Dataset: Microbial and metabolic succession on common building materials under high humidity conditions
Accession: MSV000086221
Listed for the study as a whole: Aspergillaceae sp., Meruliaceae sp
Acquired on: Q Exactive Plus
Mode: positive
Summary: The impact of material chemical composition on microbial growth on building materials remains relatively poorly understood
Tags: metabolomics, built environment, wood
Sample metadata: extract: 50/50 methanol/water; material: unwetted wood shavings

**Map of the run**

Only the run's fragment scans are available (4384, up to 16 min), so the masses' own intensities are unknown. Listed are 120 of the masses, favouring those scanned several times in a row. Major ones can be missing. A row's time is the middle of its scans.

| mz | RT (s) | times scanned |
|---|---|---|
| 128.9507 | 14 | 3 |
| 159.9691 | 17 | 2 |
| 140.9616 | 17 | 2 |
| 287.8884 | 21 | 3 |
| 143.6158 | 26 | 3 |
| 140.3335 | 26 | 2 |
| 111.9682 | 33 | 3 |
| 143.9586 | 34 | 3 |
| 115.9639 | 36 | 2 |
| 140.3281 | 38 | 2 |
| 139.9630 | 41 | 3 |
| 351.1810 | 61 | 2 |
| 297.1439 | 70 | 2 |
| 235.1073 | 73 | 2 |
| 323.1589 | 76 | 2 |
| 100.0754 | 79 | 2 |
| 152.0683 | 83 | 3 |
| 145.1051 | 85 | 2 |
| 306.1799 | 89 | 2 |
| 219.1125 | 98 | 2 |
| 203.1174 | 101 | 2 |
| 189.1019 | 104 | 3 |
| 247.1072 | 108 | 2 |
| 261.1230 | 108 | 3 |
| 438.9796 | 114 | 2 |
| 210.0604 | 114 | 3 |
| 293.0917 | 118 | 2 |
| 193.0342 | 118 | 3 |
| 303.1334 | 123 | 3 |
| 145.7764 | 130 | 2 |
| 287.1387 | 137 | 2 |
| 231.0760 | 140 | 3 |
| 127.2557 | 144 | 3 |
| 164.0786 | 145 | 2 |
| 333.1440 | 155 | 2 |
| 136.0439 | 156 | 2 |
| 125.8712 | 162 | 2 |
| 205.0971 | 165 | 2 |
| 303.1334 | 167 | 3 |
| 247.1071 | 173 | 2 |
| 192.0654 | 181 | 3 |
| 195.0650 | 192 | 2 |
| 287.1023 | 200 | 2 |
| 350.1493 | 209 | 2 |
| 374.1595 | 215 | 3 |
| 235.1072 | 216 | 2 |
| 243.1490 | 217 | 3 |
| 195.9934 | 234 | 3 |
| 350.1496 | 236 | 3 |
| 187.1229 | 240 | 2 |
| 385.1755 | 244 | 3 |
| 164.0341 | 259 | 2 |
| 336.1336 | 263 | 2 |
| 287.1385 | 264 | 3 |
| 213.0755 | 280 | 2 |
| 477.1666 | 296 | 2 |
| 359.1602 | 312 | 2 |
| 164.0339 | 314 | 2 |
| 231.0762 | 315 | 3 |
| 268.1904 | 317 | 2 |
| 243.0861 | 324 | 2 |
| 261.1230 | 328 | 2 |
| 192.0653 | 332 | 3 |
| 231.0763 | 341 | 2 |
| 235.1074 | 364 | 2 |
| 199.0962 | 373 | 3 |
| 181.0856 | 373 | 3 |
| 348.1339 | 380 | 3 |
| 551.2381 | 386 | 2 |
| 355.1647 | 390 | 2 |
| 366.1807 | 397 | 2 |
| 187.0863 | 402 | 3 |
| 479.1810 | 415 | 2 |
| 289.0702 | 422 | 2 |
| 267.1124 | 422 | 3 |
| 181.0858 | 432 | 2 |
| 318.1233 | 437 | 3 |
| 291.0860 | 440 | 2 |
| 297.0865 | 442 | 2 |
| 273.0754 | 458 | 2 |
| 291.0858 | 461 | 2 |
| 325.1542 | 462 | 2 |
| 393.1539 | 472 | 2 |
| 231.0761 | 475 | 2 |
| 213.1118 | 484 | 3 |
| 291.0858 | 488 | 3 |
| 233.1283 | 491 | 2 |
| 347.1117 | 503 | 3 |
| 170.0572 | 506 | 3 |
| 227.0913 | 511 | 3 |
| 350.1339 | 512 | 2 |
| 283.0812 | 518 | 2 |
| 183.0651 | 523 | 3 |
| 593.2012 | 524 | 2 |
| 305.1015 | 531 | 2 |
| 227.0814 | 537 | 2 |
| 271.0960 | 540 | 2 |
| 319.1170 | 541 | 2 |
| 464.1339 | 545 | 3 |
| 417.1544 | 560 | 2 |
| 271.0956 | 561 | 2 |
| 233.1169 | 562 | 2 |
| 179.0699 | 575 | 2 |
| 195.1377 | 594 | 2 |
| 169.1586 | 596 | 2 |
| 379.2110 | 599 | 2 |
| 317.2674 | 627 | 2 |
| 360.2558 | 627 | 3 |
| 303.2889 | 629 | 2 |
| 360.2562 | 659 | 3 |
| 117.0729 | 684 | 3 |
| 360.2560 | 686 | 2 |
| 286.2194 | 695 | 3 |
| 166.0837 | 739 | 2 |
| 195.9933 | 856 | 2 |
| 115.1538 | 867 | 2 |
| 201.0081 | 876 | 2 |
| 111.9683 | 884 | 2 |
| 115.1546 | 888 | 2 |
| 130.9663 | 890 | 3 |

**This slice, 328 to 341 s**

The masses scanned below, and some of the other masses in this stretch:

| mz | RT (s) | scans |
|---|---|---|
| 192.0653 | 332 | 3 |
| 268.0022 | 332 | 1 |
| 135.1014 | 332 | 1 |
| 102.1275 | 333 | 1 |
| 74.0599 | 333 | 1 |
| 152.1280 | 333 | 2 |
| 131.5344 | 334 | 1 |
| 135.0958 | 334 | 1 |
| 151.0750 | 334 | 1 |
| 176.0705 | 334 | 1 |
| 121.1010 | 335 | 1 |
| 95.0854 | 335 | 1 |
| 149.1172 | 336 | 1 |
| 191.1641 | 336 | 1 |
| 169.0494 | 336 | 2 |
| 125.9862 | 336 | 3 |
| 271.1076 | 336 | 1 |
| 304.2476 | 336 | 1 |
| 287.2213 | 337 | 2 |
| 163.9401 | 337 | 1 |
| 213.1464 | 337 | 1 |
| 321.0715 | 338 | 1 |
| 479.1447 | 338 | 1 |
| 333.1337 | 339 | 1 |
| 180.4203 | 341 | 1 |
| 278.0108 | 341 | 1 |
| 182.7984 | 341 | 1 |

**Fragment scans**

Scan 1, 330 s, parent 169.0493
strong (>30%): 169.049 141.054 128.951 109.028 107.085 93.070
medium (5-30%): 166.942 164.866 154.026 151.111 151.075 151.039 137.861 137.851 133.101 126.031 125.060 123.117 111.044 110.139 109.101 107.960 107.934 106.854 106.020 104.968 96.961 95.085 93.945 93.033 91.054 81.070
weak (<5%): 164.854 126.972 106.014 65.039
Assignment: Ion C8H9O4+, likely [M+H]+ of C8H8O4; structure open.

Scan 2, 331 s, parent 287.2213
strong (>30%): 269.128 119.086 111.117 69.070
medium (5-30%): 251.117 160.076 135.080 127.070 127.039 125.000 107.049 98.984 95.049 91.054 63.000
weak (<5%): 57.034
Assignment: Likely 2,2,4-Trimethyl-1,3-pentadienol diisobutyrate, CC(C)C(=O)OCC(C)(C)C(OC(=O)C(C)C)C(C)C (C16H30O4, [M+H]+). A better scan would help confirm this. (p = 0.88).
Peaks:
- 57.034 C3H5O+
- 69.070 C5H9+
- 91.054 C7H7+
- 95.049 C6H7O+
- 107.049 C7H7O+
- 111.117 C8H15+ (C8H16O4 lost)
- 119.086 C9H11+
- 127.039 C6H7O3+
- 135.080 C9H11O+
Candidates for C16H30O4 [M+H]+, with the chance of each:
- 2,2,4-Trimethyl-1,3-pentadienol diisobutyrate, CC(C)C(=O)OCC(C)(C)C(OC(=O)C(C)C)C(C)C, p=0.88
- something else, p=0.12

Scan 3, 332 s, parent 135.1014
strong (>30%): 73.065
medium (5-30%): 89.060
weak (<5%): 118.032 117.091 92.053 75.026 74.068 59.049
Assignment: Composition C6H15O3+; not identified further. (p = 1.00).
Peaks:
- 73.065 C4H9O+ (C2H6O2 lost)
- 89.060 C4H9O2+ (C2H6O lost)

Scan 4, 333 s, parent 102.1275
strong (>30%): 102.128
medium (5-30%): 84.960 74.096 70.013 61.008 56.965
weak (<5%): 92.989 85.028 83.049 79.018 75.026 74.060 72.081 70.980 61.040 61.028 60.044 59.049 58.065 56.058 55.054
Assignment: Composition C6H16N+; not identified further.

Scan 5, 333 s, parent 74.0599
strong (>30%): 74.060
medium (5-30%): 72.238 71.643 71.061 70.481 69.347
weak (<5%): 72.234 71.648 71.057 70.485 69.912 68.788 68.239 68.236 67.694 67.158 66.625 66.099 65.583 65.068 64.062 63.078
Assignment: Best ion formula, uncertain: C3H8NO+.

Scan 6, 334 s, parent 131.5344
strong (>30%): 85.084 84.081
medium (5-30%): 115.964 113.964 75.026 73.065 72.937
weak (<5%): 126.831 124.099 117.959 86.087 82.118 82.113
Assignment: Formula: undetermined. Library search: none.

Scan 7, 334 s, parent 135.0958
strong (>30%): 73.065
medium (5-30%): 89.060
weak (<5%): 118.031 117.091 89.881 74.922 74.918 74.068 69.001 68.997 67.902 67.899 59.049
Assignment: Formula: undetermined. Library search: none.

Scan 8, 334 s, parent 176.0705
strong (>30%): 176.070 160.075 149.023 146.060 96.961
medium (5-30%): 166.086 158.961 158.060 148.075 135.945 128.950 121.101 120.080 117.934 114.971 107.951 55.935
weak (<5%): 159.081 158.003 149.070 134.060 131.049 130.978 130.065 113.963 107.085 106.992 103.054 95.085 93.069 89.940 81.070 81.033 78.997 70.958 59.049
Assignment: Ion C10H10NO2+, likely [M+H]+ of C10H9NO2; structure open.

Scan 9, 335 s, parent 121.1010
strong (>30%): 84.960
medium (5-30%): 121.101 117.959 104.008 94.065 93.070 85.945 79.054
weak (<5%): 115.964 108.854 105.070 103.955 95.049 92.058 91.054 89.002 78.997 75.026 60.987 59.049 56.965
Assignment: Best ion formula, uncertain: C9H13+. Much of the strong signal is not assigned to this ion.

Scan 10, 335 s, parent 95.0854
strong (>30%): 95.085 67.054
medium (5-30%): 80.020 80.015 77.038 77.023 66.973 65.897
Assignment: Composition C7H11+; not identified further. A better scan would help confirm this. (p = 0.98).
Peaks:
- 67.054 C5H7+ (C2H4 lost)
- 95.085 C7H11+ (precursor)

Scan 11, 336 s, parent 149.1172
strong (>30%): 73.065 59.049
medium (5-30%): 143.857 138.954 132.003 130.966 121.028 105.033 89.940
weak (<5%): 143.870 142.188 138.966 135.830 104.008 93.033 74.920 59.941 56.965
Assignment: Ion C7H17O3+, likely [M+H]+ of C7H16O3; structure open. (p = 0.99). Class: Organooxygen compounds.
Peaks:
- 59.049 C3H7O+ (C4H10O2 lost)
- 73.065 C4H9O+ (C3H8O2 lost)

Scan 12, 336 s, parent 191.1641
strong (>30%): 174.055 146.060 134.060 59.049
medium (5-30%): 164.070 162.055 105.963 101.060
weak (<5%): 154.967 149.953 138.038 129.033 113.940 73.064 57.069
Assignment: Composition C10H23O3+; not identified further. A better scan would help confirm this. Much of the strong signal is not assigned to this ion.

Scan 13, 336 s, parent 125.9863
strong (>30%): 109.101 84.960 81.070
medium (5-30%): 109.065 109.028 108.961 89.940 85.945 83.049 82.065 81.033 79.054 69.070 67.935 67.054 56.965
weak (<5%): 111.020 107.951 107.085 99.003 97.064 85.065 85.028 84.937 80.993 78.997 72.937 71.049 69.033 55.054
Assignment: Formula: undetermined. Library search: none.

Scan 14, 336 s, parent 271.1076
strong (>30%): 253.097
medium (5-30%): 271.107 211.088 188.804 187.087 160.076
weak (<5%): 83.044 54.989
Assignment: Ion C15H15N2O3+, likely [M+H]+ of C15H14N2O3; structure open. (p = 0.72).
Peaks:
- 160.076 C10H10NO+ (C5H5NO2 lost)
- 187.087 C11H11N2O+ (C4H4O2 lost)
- 253.097 C15H13N2O2+ (H2O lost)
- 271.107 C15H15N2O3+ (precursor)
Candidates for C15H14N2O3 [M+H]+, with the chance of each:
- O=C(NCCc1c[nH]c2ccc(O)cc12)c1ccco1 (in silico), p=0.14
- Cn1c2c(c(=O)c3ccccc31)C(=O)N1CCCC21O, p=0.06
- something else, p=0.80

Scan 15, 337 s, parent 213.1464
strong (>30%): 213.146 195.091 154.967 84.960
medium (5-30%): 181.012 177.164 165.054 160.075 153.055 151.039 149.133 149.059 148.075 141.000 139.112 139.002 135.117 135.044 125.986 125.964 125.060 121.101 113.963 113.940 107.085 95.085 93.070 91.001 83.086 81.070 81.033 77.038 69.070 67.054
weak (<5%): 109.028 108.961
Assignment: Best ion formula, uncertain: C10H22NaO3+. Another ion of the same compound would help confirm this. Much of the strong signal is not assigned to this ion.

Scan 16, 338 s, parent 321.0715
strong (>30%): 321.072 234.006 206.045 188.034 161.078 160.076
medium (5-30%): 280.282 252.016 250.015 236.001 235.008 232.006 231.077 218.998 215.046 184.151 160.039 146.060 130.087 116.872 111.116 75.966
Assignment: Small ions: 130.087 C6H12NO2+, 111.116 C8H15+. Formula: undetermined. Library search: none.

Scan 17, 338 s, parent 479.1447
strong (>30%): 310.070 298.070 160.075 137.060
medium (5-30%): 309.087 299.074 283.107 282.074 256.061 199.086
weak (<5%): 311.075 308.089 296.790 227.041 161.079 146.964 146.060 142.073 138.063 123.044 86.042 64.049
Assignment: Ranked ion formulas (unconfirmed): C25H23N2O8+, score 0.14. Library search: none.

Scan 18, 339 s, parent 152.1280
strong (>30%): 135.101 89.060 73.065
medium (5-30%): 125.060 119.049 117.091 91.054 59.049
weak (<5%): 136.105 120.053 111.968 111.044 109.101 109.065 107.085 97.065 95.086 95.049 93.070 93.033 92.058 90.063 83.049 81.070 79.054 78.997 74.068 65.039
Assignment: Tentatively 2-(2-Ethoxyethoxy)ethanol, CCOCCOCCO (C6H14O3, [M+NH4]+). (p = 0.54).
Peaks:
- 59.049 C3H7O+
- 73.065 C4H9O+
- 89.060 C4H9O2+
- 117.091 C6H13O2+ (H2O + NH3 lost)
- 135.101 C6H15O3+ (NH3 lost)
Candidates for C6H14O3 [M+NH4]+, with the chance of each:
- 2-(2-Ethoxyethoxy)ethanol, CCOCCOCCO, p=0.54
- something else, p=0.46

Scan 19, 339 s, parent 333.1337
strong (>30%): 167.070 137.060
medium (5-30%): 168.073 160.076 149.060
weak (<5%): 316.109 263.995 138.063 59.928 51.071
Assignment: Composition C18H21O6+; not identified further. (p = 1.00).
Peaks:
- 137.060 C8H9O2+ (C10H12O4 lost)
- 149.060 C9H9O2+ (C9H12O4 lost)
- 167.070 C9H11O3+ (C9H10O3 lost)

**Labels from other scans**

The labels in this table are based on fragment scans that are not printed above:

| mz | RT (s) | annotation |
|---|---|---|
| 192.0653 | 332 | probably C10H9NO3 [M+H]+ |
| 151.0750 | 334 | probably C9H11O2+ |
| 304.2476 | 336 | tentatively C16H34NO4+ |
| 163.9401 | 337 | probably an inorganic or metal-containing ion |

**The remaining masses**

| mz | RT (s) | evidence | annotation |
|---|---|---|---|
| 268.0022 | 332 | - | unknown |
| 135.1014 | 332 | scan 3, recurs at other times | C6H15O3+ (perhaps background, or a peak's tail) |
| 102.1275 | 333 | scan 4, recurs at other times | probably C6H16N+ (perhaps background, or a peak's tail) |
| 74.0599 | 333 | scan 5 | tentatively C3H8NO+ |
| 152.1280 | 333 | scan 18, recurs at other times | tentatively 2-(2-Ethoxyethoxy)ethanol, C6H14O3 [M+NH4]+, usually a lab contaminant (perhaps background, or a peak's tail) |
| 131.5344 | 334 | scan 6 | unknown |
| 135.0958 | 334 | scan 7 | unknown |
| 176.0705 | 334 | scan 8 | probably C10H9NO2 [M+H]+ |
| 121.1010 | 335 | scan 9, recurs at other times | tentatively C9H13+ (the spectrum may be mixed) (perhaps background, or a peak's tail) |
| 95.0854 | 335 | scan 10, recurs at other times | probably C7H11+ (perhaps background, or a peak's tail) |
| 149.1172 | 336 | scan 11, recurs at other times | probably C7H16O3 [M+H]+ (perhaps background, or a peak's tail) |
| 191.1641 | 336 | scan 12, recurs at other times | probably C10H23O3+ (the spectrum may be mixed) (perhaps background, or a peak's tail) |
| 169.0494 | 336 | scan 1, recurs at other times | probably C8H8O4 [M+H]+ (perhaps background, or a peak's tail) |
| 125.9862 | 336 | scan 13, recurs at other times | unknown (perhaps background, or a peak's tail) |
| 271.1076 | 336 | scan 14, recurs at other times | probably C15H14N2O3 [M+H]+ (perhaps background, or a peak's tail) |
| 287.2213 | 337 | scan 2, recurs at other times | likely 2,2,4-Trimethyl-1,3-pentadienol diisobutyrate, C16H30O4 [M+H]+, usually a lab contaminant (perhaps background, or a peak's tail) |
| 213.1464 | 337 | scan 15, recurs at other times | tentatively C10H22NaO3+ (the spectrum may be mixed) (perhaps background, or a peak's tail) |
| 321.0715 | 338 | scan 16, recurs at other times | unknown (perhaps background, or a peak's tail) |
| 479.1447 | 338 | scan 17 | unknown |
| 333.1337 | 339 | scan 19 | C18H21O6+ |
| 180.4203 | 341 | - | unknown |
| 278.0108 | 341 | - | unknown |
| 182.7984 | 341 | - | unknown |